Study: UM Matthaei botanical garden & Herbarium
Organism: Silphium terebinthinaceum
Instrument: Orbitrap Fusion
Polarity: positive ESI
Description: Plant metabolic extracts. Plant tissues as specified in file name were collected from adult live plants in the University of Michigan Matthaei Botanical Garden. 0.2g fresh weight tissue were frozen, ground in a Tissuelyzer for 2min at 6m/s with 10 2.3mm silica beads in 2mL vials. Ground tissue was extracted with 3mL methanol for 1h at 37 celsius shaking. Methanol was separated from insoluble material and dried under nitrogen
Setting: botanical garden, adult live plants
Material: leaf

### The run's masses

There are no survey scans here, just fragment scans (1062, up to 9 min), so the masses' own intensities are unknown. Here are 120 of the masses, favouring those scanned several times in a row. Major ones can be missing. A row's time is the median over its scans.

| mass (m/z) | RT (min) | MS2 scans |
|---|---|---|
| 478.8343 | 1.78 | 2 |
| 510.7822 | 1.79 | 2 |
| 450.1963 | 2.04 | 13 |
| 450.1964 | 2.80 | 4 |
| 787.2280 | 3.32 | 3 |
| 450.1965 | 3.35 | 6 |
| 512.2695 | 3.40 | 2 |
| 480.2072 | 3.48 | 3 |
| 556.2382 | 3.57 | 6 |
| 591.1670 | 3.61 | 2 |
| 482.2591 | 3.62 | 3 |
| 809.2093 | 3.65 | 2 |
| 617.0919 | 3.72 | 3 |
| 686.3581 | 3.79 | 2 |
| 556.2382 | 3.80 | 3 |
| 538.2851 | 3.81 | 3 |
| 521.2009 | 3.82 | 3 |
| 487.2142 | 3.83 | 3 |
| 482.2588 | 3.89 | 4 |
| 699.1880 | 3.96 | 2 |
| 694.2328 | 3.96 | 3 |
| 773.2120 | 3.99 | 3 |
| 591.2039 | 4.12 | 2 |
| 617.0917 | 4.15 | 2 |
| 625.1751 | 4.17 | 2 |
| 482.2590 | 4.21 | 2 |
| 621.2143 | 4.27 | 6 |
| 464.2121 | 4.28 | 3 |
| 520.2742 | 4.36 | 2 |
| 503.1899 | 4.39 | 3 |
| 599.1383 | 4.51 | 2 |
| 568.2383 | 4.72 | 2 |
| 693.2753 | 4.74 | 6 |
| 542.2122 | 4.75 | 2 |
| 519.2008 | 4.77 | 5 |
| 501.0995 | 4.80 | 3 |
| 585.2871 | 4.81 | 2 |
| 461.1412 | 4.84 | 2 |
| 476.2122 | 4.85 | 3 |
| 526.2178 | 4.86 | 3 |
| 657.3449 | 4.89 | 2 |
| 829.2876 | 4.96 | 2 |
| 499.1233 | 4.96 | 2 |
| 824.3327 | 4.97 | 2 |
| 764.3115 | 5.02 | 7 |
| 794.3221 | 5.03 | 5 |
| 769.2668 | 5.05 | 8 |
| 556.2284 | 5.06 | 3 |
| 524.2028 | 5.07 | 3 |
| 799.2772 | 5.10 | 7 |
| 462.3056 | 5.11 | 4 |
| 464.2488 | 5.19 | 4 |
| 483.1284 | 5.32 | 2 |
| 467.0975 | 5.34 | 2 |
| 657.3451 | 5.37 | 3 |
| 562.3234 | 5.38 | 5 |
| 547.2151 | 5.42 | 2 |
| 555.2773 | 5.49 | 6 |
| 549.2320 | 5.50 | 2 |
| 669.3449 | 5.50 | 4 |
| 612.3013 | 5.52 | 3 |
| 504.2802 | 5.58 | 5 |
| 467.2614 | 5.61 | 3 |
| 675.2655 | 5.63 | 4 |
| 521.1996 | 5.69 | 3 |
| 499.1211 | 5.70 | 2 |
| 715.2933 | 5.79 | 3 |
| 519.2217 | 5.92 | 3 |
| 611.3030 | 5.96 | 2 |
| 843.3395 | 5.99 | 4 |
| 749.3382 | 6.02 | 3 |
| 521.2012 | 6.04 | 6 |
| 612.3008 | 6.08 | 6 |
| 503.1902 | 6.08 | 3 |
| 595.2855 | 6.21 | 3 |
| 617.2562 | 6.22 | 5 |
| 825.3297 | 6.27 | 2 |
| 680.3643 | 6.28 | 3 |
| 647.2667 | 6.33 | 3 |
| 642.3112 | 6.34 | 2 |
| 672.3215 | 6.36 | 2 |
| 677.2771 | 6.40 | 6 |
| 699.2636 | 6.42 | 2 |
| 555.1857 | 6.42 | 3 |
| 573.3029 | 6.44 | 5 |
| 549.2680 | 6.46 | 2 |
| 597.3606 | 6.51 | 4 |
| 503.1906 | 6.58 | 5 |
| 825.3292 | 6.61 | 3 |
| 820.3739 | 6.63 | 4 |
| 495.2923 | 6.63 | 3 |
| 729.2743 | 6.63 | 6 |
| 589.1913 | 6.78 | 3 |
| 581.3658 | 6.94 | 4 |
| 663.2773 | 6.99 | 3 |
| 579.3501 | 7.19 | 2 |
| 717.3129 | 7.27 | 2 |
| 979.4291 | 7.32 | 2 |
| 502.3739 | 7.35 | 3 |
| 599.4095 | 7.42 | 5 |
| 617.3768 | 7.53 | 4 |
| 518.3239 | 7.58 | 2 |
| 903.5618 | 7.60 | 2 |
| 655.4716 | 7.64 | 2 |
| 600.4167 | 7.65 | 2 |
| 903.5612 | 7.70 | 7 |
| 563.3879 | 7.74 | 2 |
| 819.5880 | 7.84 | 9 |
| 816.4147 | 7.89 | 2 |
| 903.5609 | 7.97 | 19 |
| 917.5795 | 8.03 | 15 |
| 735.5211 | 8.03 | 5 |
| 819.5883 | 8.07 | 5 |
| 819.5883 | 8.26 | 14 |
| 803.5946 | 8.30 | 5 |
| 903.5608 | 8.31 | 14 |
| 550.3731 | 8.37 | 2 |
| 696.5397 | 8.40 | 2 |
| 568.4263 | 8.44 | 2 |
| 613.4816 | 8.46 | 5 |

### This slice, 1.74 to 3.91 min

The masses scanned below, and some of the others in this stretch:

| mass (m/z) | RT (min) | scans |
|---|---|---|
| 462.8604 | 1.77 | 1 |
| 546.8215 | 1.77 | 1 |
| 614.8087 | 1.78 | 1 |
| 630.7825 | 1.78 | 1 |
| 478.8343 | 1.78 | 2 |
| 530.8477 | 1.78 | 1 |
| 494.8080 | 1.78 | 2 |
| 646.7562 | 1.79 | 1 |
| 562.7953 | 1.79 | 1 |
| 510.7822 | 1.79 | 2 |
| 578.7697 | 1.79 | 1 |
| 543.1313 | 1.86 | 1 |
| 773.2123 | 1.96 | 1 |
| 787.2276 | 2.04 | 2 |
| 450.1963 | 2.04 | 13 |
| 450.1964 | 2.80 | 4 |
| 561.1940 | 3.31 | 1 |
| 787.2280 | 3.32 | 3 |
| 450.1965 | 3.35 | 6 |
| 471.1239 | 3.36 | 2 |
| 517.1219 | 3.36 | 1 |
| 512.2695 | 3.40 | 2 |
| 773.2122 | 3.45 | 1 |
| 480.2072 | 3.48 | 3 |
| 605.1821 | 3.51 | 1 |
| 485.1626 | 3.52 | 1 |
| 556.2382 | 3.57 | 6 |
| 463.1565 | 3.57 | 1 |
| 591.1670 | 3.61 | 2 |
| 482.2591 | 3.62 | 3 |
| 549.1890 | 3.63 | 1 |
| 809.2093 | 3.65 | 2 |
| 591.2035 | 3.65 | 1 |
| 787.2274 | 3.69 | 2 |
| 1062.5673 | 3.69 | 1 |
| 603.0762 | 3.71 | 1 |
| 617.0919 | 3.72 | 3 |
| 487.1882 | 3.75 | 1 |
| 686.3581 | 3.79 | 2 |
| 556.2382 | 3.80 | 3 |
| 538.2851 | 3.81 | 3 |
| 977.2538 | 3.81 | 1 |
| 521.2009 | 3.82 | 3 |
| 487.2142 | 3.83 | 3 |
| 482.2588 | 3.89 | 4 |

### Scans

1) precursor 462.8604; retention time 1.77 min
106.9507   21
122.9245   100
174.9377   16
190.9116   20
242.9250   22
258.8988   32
Likely inorganic or metal-containing ion.

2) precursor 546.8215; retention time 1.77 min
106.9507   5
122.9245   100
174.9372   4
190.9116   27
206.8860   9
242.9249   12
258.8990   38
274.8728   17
Likely inorganic or metal-containing ion.

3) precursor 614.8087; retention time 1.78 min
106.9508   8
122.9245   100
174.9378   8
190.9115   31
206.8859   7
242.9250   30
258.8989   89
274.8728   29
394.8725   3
Likely inorganic or metal-containing ion.

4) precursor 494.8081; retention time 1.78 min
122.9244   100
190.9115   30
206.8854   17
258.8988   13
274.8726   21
Likely inorganic or metal-containing ion.

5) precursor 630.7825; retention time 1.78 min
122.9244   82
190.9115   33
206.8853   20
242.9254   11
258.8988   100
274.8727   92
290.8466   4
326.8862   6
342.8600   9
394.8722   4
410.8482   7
Likely inorganic or metal-containing ion.

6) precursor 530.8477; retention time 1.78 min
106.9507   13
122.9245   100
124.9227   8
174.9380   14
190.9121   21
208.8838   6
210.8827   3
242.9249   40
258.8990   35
Likely inorganic or metal-containing ion.

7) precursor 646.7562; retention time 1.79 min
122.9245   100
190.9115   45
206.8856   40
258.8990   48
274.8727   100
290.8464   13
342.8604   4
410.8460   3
Likely inorganic or metal-containing ion.

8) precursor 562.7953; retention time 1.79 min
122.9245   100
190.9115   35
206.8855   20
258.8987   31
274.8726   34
Likely inorganic or metal-containing ion.

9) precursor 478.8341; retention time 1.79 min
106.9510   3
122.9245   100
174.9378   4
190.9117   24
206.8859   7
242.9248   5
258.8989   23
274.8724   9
Likely inorganic or metal-containing ion.

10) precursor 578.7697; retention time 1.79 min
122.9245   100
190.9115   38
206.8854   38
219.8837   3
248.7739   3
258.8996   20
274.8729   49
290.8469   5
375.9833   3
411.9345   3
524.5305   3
Likely inorganic or metal-containing ion.

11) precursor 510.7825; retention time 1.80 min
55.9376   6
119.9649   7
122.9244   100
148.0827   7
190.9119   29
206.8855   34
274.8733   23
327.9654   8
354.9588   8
Likely inorganic or metal-containing ion.

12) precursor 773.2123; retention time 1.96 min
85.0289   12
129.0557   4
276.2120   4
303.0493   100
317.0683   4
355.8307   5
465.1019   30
Ion C33H41O21+, likely [M+H]+ of C33H40O21; structure open. Likely class: Flavonoids.
Peaks: 85.0289 = C4H5O2+ | 303.0493 = C15H11O7+ | 465.1019 = C21H21O12+
Candidates for C33H40O21 [M+H]+, with the chance of each: CC1OC(OC2C(Oc3c(-c4ccc(O)c(O)c4)oc4cc(OC5OC(CO)C(O)C(O)C5O)cc(O)c4c3=O)OC(CO)C(O)C2O)C(O)C(O)C1O, p=0.08 | CC1OC(OCC2OC(Oc3c(-c4ccc(O)cc4)oc4cc(O)c(OC5OC(CO)C(O)C(O)C5O)c(O)c4c3=O)C(O)C(O)C2O)C(O)C(O)C1O, p=0.04 | CC1OC(OCC2OC(Oc3cc(O)c4c(=O)c(OC5OC(CO)C(O)C(O)C5O)c(-c5ccc(O)c(O)c5)oc4c3)C(O)C(O)C2O)C(O)C(O)C1O, p=0.03 | none of these, p=0.85

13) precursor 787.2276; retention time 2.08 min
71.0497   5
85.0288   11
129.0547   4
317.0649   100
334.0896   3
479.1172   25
Ion C34H43O21+, likely [M+H]+ of C34H42O21; structure open. Likely class: Flavonoids.
Peaks: 71.0497 = C4H7O+ | 85.0288 = C4H5O2+ | 317.0649 = C16H13O7+ | 479.1172 = C22H23O12+
Candidates for C34H42O21 [M+H]+, with the chance of each: COc1cc(-c2oc3cc(OC4OC(CO)C(O)C(O)C4O)cc(O)c3c(=O)c2OC2OC(COC3OC(C)C(O)C(O)C3O)C(O)C(O)C2O)ccc1O, p=0.12 | COc1cc(-c2oc3cc(OC4OC(CO)C(O)C(O)C4O)cc(O)c3c(=O)c2OC2OC(CO)C(O)C(O)C2OC2OC(C)C(O)C(O)C2O)ccc1O, p=0.06 | COc1cc(-c2oc3cc(OC4OC(COC5OC(C)C(O)C(O)C5O)C(O)C(O)C4O)cc(O)c3c(=O)c2OC2OC(CO)C(O)C(O)C2O)ccc1O, p=0.05 | COc1ccc(-c2oc3cc(OC4OC(CO)C(O)C(O)C4O)cc(O)c3c(=O)c2OC2OC(COC3OC(C)C(O)C(O)C3O)C(O)C(O)C2O)cc1O, p=0.05 | none of these, p=0.72

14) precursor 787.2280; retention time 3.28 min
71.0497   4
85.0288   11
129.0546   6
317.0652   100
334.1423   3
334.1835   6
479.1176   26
Ion C34H43O21+, likely [M+H]+ of C34H42O21; structure open. Likely class: Flavonoids.
Peaks: 71.0497 = C4H7O+ | 85.0288 = C4H5O2+ | 129.0546 = C6H9O3+ | 317.0652 = C16H13O7+ | 479.1176 = C22H23O12+
Candidates for C34H42O21 [M+H]+, with the chance of each: COc1cc(-c2oc3cc(OC4OC(CO)C(O)C(O)C4O)cc(O)c3c(=O)c2OC2OC(COC3OC(C)C(O)C(O)C3O)C(O)C(O)C2O)ccc1O, p=0.12 | COc1cc(-c2oc3cc(OC4OC(CO)C(O)C(O)C4O)cc(O)c3c(=O)c2OC2OC(CO)C(O)C(O)C2OC2OC(C)C(O)C(O)C2O)ccc1O, p=0.06 | COc1cc(-c2oc3cc(OC4OC(COC5OC(C)C(O)C(O)C5O)C(O)C(O)C4O)cc(O)c3c(=O)c2OC2OC(CO)C(O)C(O)C2O)ccc1O, p=0.05 | COc1ccc(-c2oc3cc(OC4OC(CO)C(O)C(O)C4O)cc(O)c3c(=O)c2OC2OC(COC3OC(C)C(O)C(O)C3O)C(O)C(O)C2O)cc1O, p=0.05 | none of these, p=0.72

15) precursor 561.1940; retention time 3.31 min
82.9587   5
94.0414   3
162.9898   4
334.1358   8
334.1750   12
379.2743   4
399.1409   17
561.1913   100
Best ion formula, uncertain: C26H34NaO12+.
Peaks: 94.0414 = C6H6O+• | 334.1750 = C17H27NaO5+• | 399.1409 = C20H24NaO7+ | 561.1913 = C26H34NaO12+ (precursor)

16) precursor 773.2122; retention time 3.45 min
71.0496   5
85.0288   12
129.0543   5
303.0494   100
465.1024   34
Ion C33H41O21+, likely [M+H]+ of C33H40O21; structure open. Likely class: Flavonoids.
Peaks: 71.0496 = C4H7O+ | 85.0288 = C4H5O2+ | 129.0543 = C6H9O3+ | 303.0494 = C15H11O7+ | 465.1024 = C21H21O12+
Candidates for C33H40O21 [M+H]+, with the chance of each: CC1OC(OC2C(Oc3c(-c4ccc(O)c(O)c4)oc4cc(OC5OC(CO)C(O)C(O)C5O)cc(O)c4c3=O)OC(CO)C(O)C2O)C(O)C(O)C1O, p=0.08 | CC1OC(OCC2OC(Oc3c(-c4ccc(O)cc4)oc4cc(O)c(OC5OC(CO)C(O)C(O)C5O)c(O)c4c3=O)C(O)C(O)C2O)C(O)C(O)C1O, p=0.04 | CC1OC(OCC2OC(Oc3cc(O)c4c(=O)c(OC5OC(CO)C(O)C(O)C5O)c(-c5ccc(O)c(O)c5)oc4c3)C(O)C(O)C2O)C(O)C(O)C1O, p=0.03 | none of these, p=0.85

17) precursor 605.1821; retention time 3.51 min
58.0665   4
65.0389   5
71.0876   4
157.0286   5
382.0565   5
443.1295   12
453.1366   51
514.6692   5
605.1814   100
Best ion formula, uncertain: C22H36N4NaO10S2+. The selected precursor is its M+2 isotope peak.

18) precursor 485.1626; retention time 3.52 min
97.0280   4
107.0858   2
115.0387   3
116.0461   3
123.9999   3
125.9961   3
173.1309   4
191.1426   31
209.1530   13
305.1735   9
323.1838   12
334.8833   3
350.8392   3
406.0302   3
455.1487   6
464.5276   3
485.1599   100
Ion C20H30NaO12+, likely [M+Na]+ of C20H30O12; structure open. Another ion of the same compound would help confirm this.
Peaks: 97.0280 = C5H5O2+ | 107.0858 = C8H11+ | 115.0387 = C5H7O3+ | 191.1426 = C13H19O+ | 209.1530 = C13H21O2+ | 485.1599 = C20H30NaO12+ (precursor)

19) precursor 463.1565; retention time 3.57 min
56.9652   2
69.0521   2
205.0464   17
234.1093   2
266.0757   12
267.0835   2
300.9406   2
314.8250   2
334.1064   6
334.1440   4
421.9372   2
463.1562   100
Tentatively COc1cc(C(O)C(CO)Oc2c(OC)cc(C(O)C(O)CO)cc2OC)ccc1O (C21H28O10, [M+Na]+). This scan alone may not settle the call.
Peaks: 205.0464 = C9H10NaO4+ | 266.0757 = C11H15NaO6+• | 267.0835 = C11H16NaO6+ | 463.1562 = C21H28NaO10+ (precursor)
Candidates for C21H28O10 [M+Na]+, with the chance of each: COc1cc(C(O)C(CO)Oc2c(OC)cc(C(O)C(O)CO)cc2OC)ccc1O, p=0.58 | none of these, p=0.42

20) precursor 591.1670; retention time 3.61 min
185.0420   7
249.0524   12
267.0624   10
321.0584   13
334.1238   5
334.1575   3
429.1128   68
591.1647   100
Composition C26H32NaO14+; not identified further.

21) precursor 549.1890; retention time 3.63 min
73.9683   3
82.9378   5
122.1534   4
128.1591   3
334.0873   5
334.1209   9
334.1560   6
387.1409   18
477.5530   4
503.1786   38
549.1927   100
Best ion formula, uncertain: C26H31N2O11+. The selected precursor is its M+2 isotope peak.

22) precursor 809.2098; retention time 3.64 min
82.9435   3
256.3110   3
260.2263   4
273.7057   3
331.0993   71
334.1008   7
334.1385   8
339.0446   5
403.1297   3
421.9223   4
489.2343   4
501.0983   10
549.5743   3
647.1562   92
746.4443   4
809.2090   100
Tentatively COc1ccc(-c2oc3cc(OC4OC(CO)C(O)C(O)C4O)cc(O)c3c(=O)c2OC2OC(COC3OC(C)C(O)C(O)C3O)C(O)C(O)C2O)cc1O or a related isomer (C34H42O21, [M+Na]+). Likely class: Flavonoids.
Peaks: 331.0993 = C12H20NaO9+ | 647.1562 = C28H32NaO16+ | 809.2090 = C34H42NaO21+ (precursor)
Candidates for C34H42O21 [M+Na]+, with the chance of each: COc1ccc(-c2oc3cc(OC4OC(CO)C(O)C(O)C4O)cc(O)c3c(=O)c2OC2OC(COC3OC(C)C(O)C(O)C3O)C(O)C(O)C2O)cc1O, p=0.37 | COc1cc(-c2oc3cc(OC4OC(CO)C(O)C(O)C4O)cc(O)c3c(=O)c2OC2OC(COC3OC(C)C(O)C(O)C3O)C(O)C(O)C2O)ccc1O, p=0.15 | COc1cc(-c2oc3cc(OC4OC(COC5OC(C)C(O)C(O)C5O)C(O)C(O)C4O)cc(O)c3c(=O)c2OC2OC(CO)C(O)C(O)C2O)ccc1O, p=0.11 | none of these, p=0.37

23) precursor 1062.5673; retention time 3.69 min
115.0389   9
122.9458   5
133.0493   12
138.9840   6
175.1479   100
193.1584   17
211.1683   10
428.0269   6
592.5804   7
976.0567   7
Small ions: 133.0493 C5H9O4+, 115.0389 C5H7O3+.

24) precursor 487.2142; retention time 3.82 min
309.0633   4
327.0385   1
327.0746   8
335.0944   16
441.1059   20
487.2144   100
Composition C21H36NaO11+; not identified further. Another ion of the same compound would help confirm this.

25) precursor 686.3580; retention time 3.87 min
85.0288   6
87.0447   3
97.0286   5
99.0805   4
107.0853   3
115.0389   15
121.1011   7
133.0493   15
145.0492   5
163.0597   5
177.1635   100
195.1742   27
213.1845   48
Ion C30H56NO16+, likely [M+NH4]+ of C30H52O16; structure open. Likely class: Prenol lipids.
Peaks: 85.0288 = C4H5O2+ | 97.0286 = C5H5O2+ | 99.0805 = C6H11O+ | 115.0389 = C5H7O3+ | 121.1011 = C9H13+ | 133.0493 = C5H9O4+ | 145.0492 = C6H9O4+ | 163.0597 = C6H11O5+ | 177.1635 = C13H21+ | 195.1742 = C13H23O+ | 213.1845 = C13H25O2+

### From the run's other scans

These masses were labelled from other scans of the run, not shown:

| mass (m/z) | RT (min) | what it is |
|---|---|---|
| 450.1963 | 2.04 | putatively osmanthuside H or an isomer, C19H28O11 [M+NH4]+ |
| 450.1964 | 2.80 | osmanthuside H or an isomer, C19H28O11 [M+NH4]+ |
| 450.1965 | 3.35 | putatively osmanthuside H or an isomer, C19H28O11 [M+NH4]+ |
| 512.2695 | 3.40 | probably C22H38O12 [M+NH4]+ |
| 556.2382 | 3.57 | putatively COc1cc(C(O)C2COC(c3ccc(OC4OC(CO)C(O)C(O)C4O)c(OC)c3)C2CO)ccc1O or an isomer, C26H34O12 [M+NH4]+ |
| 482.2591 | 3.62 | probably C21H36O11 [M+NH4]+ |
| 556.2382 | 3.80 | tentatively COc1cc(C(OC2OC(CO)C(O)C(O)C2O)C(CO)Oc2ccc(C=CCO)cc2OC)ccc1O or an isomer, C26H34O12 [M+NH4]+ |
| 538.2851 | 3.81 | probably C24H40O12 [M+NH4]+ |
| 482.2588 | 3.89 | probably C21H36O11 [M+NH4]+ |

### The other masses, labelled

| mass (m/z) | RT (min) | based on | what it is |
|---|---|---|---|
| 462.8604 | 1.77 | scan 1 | probably an inorganic or metal-containing ion |
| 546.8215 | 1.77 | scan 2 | probably an inorganic or metal-containing ion |
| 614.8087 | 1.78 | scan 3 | probably an inorganic or metal-containing ion |
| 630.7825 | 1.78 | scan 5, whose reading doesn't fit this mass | not assigned |
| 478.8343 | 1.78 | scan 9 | probably an inorganic or metal-containing ion |
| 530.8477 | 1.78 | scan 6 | probably an inorganic or metal-containing ion |
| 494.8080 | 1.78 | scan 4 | probably an inorganic or metal-containing ion |
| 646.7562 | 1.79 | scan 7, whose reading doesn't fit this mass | not assigned |
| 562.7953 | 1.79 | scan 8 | probably an inorganic or metal-containing ion |
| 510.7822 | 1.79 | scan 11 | probably an inorganic or metal-containing ion |
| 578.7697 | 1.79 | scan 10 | probably an inorganic or metal-containing ion |
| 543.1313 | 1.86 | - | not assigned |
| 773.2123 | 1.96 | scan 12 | probably C33H40O21 [M+H]+ |
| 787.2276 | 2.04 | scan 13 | probably C34H42O21 [M+H]+ |
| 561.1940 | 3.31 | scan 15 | tentatively C26H34NaO12+ |
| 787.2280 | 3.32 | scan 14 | probably C34H42O21 [M+H]+ |
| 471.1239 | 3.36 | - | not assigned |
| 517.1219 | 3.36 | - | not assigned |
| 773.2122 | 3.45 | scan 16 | probably C33H40O21 [M+H]+ |
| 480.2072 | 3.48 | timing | probably [M+NH4]+ of the molecule that gives 485.1626 (C20H30O12) |
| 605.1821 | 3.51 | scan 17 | perhaps an isotope peak of C22H36N4NaO10S2+ |
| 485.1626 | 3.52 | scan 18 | probably C20H30O12 [M+Na]+ |
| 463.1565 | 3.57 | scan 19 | tentatively COc1cc(C(O)C(CO)Oc2c(OC)cc(C(O)C(O)CO)cc2OC)ccc1O, C21H28O10 [M+Na]+ |
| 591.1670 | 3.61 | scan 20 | probably C26H32NaO14+ |
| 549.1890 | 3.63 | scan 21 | perhaps an isotope peak of C26H31N2O11+ |
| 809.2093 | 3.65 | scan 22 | tentatively COc1ccc(-c2oc3cc(OC4OC(CO)C(O)C(O)C4O)cc(O)c3c(=O)c2OC2OC(COC3OC(C)C(O)C(O)C3O)C(O)C(O)C2O)cc1O or an isomer, C34H42O21 [M+Na]+ |
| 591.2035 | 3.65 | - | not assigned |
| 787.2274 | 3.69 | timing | probably [M+H]+ of the molecule that gives 809.2093 (C34H42O21) |
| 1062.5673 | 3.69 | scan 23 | not assigned |
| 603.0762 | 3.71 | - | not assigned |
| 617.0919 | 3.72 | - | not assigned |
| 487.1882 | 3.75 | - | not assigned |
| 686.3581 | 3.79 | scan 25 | probably C30H52O16 [M+NH4]+ |
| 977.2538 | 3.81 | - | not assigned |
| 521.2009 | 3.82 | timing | probably [M+H-H2O]+ of the molecule that gives 556.2382 (C26H34O12) |
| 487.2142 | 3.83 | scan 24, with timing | probably [M+Na]+ of the molecule that gives 482.2588 (C21H36O11) |

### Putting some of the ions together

- At 3.52 min, 2 masses probably come from one molecule, C20H30O12: 485.1626 [M+Na]+ and 480.2072 [M+NH4]+.
- At 3.65 min, 2 masses probably come from one molecule, tentatively COc1ccc(-c2oc3cc(OC4OC(CO)C(O)C(O)C4O)cc(O)c3c(=O)c2OC2OC(COC3OC(C)C(O)C(O)C3O)C(O)C(O)C2O)cc1O or an isomer (C34H42O21): 809.2093 [M+Na]+ and 787.2274 [M+H]+.
- At 3.80 min, 2 masses probably come from one molecule, tentatively COc1cc(C(OC2OC(CO)C(O)C(O)C2O)C(CO)Oc2ccc(C=CCO)cc2OC)ccc1O or an isomer (C26H34O12): 556.2382 [M+NH4]+ and 521.2009 [M+H-H2O]+.
- At 3.89 min, 2 masses probably come from one molecule, C21H36O11: 482.2588 [M+NH4]+ and 487.2142 [M+Na]+.